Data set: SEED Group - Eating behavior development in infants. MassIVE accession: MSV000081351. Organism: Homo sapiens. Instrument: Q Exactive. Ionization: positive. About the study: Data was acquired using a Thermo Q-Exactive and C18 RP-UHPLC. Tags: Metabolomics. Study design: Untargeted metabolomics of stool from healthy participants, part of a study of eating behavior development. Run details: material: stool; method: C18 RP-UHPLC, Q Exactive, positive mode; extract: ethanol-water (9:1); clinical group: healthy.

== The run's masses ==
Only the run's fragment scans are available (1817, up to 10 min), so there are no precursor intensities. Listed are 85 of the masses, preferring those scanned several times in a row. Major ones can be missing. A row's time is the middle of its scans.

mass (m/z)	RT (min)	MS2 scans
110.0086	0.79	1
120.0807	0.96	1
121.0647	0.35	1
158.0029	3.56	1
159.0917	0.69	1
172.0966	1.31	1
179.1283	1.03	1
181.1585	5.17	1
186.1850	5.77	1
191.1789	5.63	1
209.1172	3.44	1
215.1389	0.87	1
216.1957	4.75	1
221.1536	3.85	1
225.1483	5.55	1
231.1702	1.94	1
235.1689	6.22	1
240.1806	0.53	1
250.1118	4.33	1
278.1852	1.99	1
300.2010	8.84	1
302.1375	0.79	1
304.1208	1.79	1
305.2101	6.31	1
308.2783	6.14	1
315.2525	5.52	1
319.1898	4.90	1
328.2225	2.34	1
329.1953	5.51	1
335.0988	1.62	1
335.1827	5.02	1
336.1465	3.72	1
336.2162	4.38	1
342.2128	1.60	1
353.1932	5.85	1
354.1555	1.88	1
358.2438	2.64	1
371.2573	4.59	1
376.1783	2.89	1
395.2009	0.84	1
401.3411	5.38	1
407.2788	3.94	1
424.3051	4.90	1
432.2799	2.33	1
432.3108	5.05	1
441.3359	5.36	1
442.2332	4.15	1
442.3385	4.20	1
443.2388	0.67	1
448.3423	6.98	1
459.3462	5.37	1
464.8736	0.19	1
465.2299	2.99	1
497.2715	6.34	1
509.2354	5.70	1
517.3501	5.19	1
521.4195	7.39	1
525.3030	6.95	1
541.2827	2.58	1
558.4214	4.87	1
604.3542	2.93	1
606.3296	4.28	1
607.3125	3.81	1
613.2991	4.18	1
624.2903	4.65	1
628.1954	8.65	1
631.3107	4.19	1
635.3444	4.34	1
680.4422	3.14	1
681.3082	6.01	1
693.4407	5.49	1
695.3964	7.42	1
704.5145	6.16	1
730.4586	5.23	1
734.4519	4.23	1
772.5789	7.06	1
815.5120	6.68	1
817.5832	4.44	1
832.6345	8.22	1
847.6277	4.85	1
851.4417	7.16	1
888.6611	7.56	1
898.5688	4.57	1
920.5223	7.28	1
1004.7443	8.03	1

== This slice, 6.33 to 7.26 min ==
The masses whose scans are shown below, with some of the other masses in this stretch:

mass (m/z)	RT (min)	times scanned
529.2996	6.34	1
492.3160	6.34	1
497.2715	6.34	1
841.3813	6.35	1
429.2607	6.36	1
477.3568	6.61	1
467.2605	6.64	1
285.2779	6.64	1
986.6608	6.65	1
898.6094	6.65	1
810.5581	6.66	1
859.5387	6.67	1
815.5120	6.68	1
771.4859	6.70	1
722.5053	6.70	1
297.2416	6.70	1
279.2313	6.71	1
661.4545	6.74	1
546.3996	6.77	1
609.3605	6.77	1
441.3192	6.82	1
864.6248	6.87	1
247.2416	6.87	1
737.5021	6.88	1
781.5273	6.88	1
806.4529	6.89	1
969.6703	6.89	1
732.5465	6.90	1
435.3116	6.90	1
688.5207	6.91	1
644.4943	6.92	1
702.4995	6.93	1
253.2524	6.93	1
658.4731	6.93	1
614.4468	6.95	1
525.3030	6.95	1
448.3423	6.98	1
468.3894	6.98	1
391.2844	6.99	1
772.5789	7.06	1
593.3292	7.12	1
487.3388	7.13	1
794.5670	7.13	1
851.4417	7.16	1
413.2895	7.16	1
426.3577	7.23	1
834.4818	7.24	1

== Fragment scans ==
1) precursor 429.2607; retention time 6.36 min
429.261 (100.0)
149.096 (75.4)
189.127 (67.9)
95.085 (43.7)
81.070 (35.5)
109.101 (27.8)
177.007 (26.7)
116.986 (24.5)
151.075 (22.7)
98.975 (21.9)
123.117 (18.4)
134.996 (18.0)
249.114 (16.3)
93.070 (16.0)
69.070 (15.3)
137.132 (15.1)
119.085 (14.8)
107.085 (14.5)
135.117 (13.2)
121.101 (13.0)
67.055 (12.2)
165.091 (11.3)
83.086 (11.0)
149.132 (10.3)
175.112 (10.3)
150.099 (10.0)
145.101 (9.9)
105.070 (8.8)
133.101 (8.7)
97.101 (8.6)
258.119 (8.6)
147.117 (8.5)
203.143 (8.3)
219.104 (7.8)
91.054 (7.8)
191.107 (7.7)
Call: Small ions: 149.096 C10H13O+, 123.117 C9H15+, 109.101 C8H13+, 95.085 C7H11+, 81.070 C6H9+. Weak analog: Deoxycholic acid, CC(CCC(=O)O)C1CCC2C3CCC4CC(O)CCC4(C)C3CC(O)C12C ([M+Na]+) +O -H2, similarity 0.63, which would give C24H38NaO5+.

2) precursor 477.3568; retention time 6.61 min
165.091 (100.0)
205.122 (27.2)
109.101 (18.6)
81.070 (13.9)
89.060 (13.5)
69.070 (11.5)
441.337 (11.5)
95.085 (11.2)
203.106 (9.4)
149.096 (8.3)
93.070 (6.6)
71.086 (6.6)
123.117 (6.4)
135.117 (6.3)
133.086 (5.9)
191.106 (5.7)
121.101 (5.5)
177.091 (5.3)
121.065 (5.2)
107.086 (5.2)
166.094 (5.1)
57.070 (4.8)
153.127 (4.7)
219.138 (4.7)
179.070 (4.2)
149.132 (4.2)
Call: Assigned ions: 205.122 C13H17O2+, 165.091 C10H13O2+. Composition C29H49O5+; not identified further. Likely class: Prenol lipids.

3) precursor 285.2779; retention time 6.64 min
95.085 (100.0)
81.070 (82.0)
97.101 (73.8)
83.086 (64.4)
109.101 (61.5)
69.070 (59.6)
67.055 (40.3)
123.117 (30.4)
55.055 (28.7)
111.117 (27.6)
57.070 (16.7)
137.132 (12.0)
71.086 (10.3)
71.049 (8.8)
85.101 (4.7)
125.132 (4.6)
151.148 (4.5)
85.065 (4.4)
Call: Assigned product ions: 97.101 C7H13+, 95.085 C7H11+, 83.086 C6H11+, 81.070 C6H9+. Composition C18H37O2+; not identified further. Likely class: Fatty Acyls.

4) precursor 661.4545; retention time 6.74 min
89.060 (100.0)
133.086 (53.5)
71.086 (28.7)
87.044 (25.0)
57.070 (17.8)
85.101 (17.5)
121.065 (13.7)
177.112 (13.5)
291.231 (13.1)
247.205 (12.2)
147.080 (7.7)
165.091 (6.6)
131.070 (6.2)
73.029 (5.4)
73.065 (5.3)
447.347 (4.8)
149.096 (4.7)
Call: Fragment formulas: 133.086 C6H13O3+, 89.060 C4H9O2+, 71.086 C5H11+. [M+H]+ of C35H64O11; a weak lead is CCCCCCCCCc1ccc(OCCOCCOCCOCCOCCOCCOCCOCCOCCOCCO)cc1 or something close to it.
Chance of each structure for C35H64O11 [M+H]+: CCCCCCCCCc1ccc(OCCOCCOCCOCCOCCOCCOCCOCCOCCOCCO)cc1: 0.28 | CC(C)C(C)CC(C)(C)c1ccc(OCCOCCOCCOCCOCCOCCOCCOCCOCCOCCO)cc1: 0.07 | CCCCCCC(C)(C)c1ccc(OCCOCCOCCOCCOCCOCCOCCOCCOCCOCCO)cc1: 0.03 | CCC(C)CCC(CC)c1ccc(OCCOCCOCCOCCOCCOCCOCCOCCOCCOCCO)cc1: 0.03 | CC(C)CCCCCCc1ccc(OCCOCCOCCOCCOCCOCCOCCOCCOCCOCCO)cc1: 0.03 | something else: 0.56

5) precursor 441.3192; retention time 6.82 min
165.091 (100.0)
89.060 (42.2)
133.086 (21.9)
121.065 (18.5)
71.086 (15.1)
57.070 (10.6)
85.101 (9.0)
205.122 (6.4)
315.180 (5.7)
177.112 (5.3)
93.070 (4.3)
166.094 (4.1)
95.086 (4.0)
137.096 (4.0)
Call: Peaks explained: 165.091 C10H13O2+, 121.065 C8H9O+, 71.086 C5H11+, 57.070 C4H9+. [M+H]+ of C25H44O6; a weak lead is CCCCCCCCCc1ccc(OCCOCCOCCOCCOCCO)cc1 or something close to it.
Chance of each structure for C25H44O6 [M+H]+: CCCCCCCCCc1ccc(OCCOCCOCCOCCOCCO)cc1: 0.28 | CCCCCCC(C)(C)c1ccc(OCCOCCOCCOCCOCCO)cc1: 0.14 | something else: 0.58

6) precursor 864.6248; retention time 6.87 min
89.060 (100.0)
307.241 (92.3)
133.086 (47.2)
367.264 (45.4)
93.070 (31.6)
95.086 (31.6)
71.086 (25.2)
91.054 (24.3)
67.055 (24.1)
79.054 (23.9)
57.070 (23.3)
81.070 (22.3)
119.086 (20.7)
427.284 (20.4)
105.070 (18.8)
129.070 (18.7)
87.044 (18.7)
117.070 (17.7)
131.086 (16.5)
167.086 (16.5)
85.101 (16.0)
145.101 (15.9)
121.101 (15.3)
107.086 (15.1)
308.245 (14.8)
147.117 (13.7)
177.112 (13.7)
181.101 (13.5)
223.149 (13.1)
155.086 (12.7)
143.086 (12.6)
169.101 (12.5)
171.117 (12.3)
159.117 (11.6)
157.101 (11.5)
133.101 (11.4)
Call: Assigned product ions: 367.264 C25H35O2+, 307.241 C23H31+, 133.086 C6H13O3+, 89.060 C4H9O2+. Tentative composition C42H90NO16+.
Chance of each structure for C42H86O16 [M+NH4]+: CCCCCCCCCCCCOCCOCCOCCOCCOCCOCCOCCOCCOCCOCCOCCOCCOCCOCCOCCO: 0.43 | something else: 0.57

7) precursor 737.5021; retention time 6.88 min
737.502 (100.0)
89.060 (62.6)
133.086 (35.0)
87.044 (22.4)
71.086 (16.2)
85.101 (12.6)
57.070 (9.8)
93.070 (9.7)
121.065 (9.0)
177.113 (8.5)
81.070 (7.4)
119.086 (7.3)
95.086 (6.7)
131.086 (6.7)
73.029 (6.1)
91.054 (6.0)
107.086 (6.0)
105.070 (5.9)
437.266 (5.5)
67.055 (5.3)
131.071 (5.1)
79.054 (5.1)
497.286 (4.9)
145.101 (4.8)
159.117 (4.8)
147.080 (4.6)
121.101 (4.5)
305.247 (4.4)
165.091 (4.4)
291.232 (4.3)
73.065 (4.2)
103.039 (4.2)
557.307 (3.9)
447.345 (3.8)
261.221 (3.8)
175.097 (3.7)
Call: Ion C36H74NaO13+, likely [M+Na]+ of C36H74O13; structure open. Another ion of the same compound would help confirm this.

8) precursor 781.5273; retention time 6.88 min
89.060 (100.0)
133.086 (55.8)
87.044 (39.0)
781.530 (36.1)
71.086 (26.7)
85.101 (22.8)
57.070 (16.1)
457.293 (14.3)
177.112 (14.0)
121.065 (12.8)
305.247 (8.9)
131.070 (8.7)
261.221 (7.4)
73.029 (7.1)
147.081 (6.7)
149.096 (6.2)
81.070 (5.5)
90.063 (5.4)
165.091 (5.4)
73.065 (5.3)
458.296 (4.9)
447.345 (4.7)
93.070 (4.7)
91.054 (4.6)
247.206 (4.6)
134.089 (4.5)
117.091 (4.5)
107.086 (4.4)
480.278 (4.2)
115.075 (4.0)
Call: Tentative composition C38H78NaO14+. Another ion of the same compound would help confirm this.

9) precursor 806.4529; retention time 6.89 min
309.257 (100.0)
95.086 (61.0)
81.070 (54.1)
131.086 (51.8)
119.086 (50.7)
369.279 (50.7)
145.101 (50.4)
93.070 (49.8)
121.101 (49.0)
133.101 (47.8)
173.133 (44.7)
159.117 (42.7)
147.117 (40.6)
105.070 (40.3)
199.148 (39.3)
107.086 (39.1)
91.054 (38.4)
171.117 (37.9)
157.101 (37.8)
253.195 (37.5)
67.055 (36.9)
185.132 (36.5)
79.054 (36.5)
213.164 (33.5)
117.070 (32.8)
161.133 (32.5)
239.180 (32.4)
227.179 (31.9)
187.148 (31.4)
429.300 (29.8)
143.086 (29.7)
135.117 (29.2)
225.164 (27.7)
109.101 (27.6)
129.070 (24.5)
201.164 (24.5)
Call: Peaks explained: 309.257 C23H33+, 95.086 C7H11+, 81.070 C6H9+. Ion C39H68NO16+, likely [M+NH4]+ of C39H64O16; structure open. Likely class: Steroids and steroid derivatives.

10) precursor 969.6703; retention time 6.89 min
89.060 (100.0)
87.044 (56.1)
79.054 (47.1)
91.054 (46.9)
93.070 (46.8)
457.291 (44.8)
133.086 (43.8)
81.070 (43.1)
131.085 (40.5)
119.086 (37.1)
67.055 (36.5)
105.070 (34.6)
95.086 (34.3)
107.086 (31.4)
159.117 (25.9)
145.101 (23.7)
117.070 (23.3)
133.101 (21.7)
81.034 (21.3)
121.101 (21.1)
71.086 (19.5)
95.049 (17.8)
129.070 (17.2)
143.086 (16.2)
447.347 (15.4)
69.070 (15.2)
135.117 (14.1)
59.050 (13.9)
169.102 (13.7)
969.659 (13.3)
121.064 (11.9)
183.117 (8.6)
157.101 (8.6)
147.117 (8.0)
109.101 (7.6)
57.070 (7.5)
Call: Tentatively CC(O)COC(C)COC(C)COC(C)COC(C)COC(C)COC(C)COC(C)COC(C)COC(C)COC(C)COC(C)COC(C)COC(C)COC(C)COC(C)CO (C48H98O17, [M+Na]+). Likely class: Organooxygen compounds. Another ion of the same compound would help confirm this.

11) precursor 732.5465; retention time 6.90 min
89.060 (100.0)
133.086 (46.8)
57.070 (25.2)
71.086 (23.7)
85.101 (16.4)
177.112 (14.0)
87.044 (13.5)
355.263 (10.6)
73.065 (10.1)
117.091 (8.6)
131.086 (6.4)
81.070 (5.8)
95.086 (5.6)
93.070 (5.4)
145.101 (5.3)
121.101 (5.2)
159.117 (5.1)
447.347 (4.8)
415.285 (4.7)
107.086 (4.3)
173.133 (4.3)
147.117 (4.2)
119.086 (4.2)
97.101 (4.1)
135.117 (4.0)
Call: Comes out with scan 7, and the two masses fit one molecule, C36H74O13, as [M+Na]+ there and [M+NH4]+ here. Assigned product ions: 177.112 C8H17O4+, 133.086 C6H13O3+, 89.060 C4H9O2+, 85.101 C6H13+, 71.086 C5H11+, 57.070 C4H9+. [M+NH4]+ of C36H74O13; a weak lead is CCCCCCCCCCCCOCCOCCOCCOCCOCCOCCOCCOCCOCCOCCOCCOCCO or something close to it. Likely class: Organooxygen compounds.

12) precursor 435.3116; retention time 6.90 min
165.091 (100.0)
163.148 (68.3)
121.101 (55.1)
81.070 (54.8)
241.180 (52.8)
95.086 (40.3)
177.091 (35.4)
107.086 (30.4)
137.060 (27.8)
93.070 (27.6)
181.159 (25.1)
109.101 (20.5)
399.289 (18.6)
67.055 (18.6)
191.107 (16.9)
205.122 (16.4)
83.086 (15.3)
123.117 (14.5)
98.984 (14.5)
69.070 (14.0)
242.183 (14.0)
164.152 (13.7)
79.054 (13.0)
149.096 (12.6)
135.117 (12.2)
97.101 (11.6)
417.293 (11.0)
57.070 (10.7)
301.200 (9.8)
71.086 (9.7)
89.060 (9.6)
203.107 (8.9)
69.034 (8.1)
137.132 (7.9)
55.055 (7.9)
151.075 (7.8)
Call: Candidate ion formulas, none certain: C26H43O5+ 0.54. If C26H43O5+: fragment formulas: 241.180 C14H25O3+, 165.091 C10H13O2+, 163.148 C12H19+, 81.070 C6H9+. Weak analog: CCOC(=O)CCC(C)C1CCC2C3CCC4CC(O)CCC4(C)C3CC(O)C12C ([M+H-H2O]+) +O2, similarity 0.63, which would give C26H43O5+.

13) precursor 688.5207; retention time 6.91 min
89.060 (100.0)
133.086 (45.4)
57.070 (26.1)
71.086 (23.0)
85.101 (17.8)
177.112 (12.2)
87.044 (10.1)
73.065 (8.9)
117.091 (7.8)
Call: Assigned ions: 177.112 C8H17O4+, 133.086 C6H13O3+, 89.060 C4H9O2+, 85.101 C6H13+, 71.086 C5H11+, 57.070 C4H9+. [M+NH4]+ of C34H70O12; a weak lead is CCCCCCCCCCCCOCCOCCOCCOCCOCCOCCOCCOCCOCCOCCOCCO or something close to it. Likely class: Organooxygen compounds.

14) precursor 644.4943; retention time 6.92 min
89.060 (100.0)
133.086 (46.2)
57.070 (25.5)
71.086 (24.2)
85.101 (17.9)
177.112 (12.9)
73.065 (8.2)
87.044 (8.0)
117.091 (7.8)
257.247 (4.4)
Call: Assigned ions: 133.086 C6H13O3+, 89.060 C4H9O2+, 71.086 C5H11+, 57.070 C4H9+. [M+NH4]+ of C32H66O11; a weak lead is CCCCCCCCCCCCOCCOCCOCCOCCOCCOCCOCCOCCOCCOCCO or something close to it. Likely class: Organooxygen compounds.

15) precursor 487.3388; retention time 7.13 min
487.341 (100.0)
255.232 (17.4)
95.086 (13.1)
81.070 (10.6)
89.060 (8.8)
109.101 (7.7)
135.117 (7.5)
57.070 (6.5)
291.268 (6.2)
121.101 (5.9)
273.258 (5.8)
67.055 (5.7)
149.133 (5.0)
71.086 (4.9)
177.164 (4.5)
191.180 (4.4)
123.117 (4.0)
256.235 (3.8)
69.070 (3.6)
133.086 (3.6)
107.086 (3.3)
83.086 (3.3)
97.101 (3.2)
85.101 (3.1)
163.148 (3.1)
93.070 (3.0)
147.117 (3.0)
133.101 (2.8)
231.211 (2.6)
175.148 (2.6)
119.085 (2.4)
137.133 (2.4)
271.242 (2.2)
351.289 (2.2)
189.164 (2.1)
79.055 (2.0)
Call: Small ions: 135.117 C10H15+, 109.101 C8H13+, 95.086 C7H11+, 89.060 C4H9O2+, 81.070 C6H9+. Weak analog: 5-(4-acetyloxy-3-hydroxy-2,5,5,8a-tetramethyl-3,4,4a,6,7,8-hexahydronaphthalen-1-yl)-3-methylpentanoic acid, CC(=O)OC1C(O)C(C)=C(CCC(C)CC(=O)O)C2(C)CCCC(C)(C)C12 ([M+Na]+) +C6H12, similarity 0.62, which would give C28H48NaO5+.

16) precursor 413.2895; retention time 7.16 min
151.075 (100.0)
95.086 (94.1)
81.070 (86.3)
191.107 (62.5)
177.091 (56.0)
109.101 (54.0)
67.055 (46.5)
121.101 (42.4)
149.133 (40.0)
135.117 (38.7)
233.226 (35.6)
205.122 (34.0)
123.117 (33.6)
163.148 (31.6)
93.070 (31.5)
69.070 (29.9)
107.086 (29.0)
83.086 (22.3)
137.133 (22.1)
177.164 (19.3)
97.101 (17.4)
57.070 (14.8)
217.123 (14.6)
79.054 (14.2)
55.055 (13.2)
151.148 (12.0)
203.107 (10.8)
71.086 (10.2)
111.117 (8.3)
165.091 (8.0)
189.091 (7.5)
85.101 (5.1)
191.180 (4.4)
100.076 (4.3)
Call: Fragment formulas: 191.107 C12H15O2+, 151.075 C9H11O2+, 95.086 C7H11+, 81.070 C6H9+. Tentative composition C23H41O6+.
Chance of each structure for C23H40O6 [M+H]+: 2,4-diacetyloxyheptadec-16-enyl acetate, C=CCCCCCCCCCCCC(CC(COC(C)=O)OC(C)=O)OC(C)=O: 0.22 | something else: 0.78

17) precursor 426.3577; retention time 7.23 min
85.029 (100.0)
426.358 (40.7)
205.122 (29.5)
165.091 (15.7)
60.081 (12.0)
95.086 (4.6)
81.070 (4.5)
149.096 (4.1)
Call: Fragments: 205.122 C13H17O2+, 85.029 C4H5O2+. [M+H]+ of CAR 18:1, C25H47NO4 (rule-based lipid annotation).

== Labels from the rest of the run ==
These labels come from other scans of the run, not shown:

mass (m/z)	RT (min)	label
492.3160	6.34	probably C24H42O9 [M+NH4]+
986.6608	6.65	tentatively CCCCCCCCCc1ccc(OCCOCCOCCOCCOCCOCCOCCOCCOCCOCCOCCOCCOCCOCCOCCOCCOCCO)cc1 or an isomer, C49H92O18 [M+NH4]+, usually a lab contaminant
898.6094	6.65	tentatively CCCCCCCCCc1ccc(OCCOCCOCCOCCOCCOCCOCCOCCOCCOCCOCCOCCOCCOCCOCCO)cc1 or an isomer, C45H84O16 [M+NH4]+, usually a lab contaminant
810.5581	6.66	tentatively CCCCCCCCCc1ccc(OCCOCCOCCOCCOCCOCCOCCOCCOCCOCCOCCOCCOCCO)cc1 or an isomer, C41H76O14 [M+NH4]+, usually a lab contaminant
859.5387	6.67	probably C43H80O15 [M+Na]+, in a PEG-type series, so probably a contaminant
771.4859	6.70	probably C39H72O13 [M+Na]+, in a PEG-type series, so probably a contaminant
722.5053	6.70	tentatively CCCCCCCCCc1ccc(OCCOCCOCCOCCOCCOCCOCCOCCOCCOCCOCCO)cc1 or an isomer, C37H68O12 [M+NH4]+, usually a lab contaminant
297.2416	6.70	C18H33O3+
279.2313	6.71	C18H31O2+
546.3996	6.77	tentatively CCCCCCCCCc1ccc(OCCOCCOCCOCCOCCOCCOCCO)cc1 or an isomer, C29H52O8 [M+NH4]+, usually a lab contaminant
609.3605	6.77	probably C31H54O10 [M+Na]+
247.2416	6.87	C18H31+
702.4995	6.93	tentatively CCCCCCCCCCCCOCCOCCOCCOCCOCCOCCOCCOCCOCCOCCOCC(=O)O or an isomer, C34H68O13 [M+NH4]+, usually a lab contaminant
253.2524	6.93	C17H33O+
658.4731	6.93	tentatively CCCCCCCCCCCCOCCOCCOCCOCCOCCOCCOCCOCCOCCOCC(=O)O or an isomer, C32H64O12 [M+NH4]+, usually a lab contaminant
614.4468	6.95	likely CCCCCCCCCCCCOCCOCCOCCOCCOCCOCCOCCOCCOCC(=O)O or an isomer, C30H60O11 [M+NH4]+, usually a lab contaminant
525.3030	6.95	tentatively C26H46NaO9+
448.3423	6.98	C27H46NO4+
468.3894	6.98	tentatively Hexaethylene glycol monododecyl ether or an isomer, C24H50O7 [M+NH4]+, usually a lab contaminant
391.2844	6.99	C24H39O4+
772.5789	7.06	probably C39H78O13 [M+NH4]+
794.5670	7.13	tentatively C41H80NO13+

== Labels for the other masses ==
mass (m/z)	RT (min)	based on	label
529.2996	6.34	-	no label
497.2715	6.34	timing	probably [M+Na]+ of the molecule that gives 492.3160 (C24H42O9)
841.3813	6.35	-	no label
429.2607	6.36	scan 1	no label
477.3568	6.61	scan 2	C29H49O5+
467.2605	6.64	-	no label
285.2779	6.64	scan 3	C18H37O2+
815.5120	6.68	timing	probably [M+Na]+ of the molecule that gives 810.5581 (C41H76O14), usually a lab contaminant
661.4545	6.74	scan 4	tentatively CCCCCCCCCc1ccc(OCCOCCOCCOCCOCCOCCOCCOCCOCCOCCO)cc1 or an isomer, C35H64O11 [M+H]+, usually a lab contaminant
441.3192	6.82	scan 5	tentatively CCCCCCCCCc1ccc(OCCOCCOCCOCCOCCO)cc1 or an isomer, C25H44O6 [M+H]+, usually a lab contaminant
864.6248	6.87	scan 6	tentatively C42H90NO16+
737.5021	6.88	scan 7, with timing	probably [M+Na]+ of the molecule that gives 732.5465 (C36H74O13), usually a lab contaminant
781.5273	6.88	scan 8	tentatively C38H78NaO14+
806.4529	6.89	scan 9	probably C39H64O16 [M+NH4]+
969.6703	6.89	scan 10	tentatively CC(O)COC(C)COC(C)COC(C)COC(C)COC(C)COC(C)COC(C)COC(C)COC(C)COC(C)COC(C)COC(C)COC(C)COC(C)COC(C)CO, C48H98O17 [M+Na]+, usually a lab contaminant
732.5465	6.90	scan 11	tentatively CCCCCCCCCCCCOCCOCCOCCOCCOCCOCCOCCOCCOCCOCCOCCOCCO or an isomer, C36H74O13 [M+NH4]+, usually a lab contaminant
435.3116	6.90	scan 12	no label
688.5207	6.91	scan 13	tentatively CCCCCCCCCCCCOCCOCCOCCOCCOCCOCCOCCOCCOCCOCCOCCO or an isomer, C34H70O12 [M+NH4]+, usually a lab contaminant
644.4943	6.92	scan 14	tentatively CCCCCCCCCCCCOCCOCCOCCOCCOCCOCCOCCOCCOCCOCCO or an isomer, C32H66O11 [M+NH4]+, usually a lab contaminant
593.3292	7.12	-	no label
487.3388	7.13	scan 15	no label
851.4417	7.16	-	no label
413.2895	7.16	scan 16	tentatively C23H41O6+
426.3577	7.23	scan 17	CAR 18:1, C25H47NO4 [M+H]+
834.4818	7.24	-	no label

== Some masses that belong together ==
- At 6.34 min, 2 masses probably come from one molecule, C24H42O9: 492.3160 [M+NH4]+ and 497.2715 [M+Na]+.
- At 6.66 min, 2 masses probably come from one molecule, tentatively CCCCCCCCCc1ccc(OCCOCCOCCOCCOCCOCCOCCOCCOCCOCCOCCOCCOCCO)cc1 or an isomer (C41H76O14), usually a lab contaminant: 810.5581 [M+NH4]+ and 815.5120 [M+Na]+.
- At 6.90 min, 2 masses probably come from one molecule, tentatively CCCCCCCCCCCCOCCOCCOCCOCCOCCOCCOCCOCCOCCOCCOCCOCCO or an isomer (C36H74O13), usually a lab contaminant: 732.5465 [M+NH4]+ and 737.5021 [M+Na]+.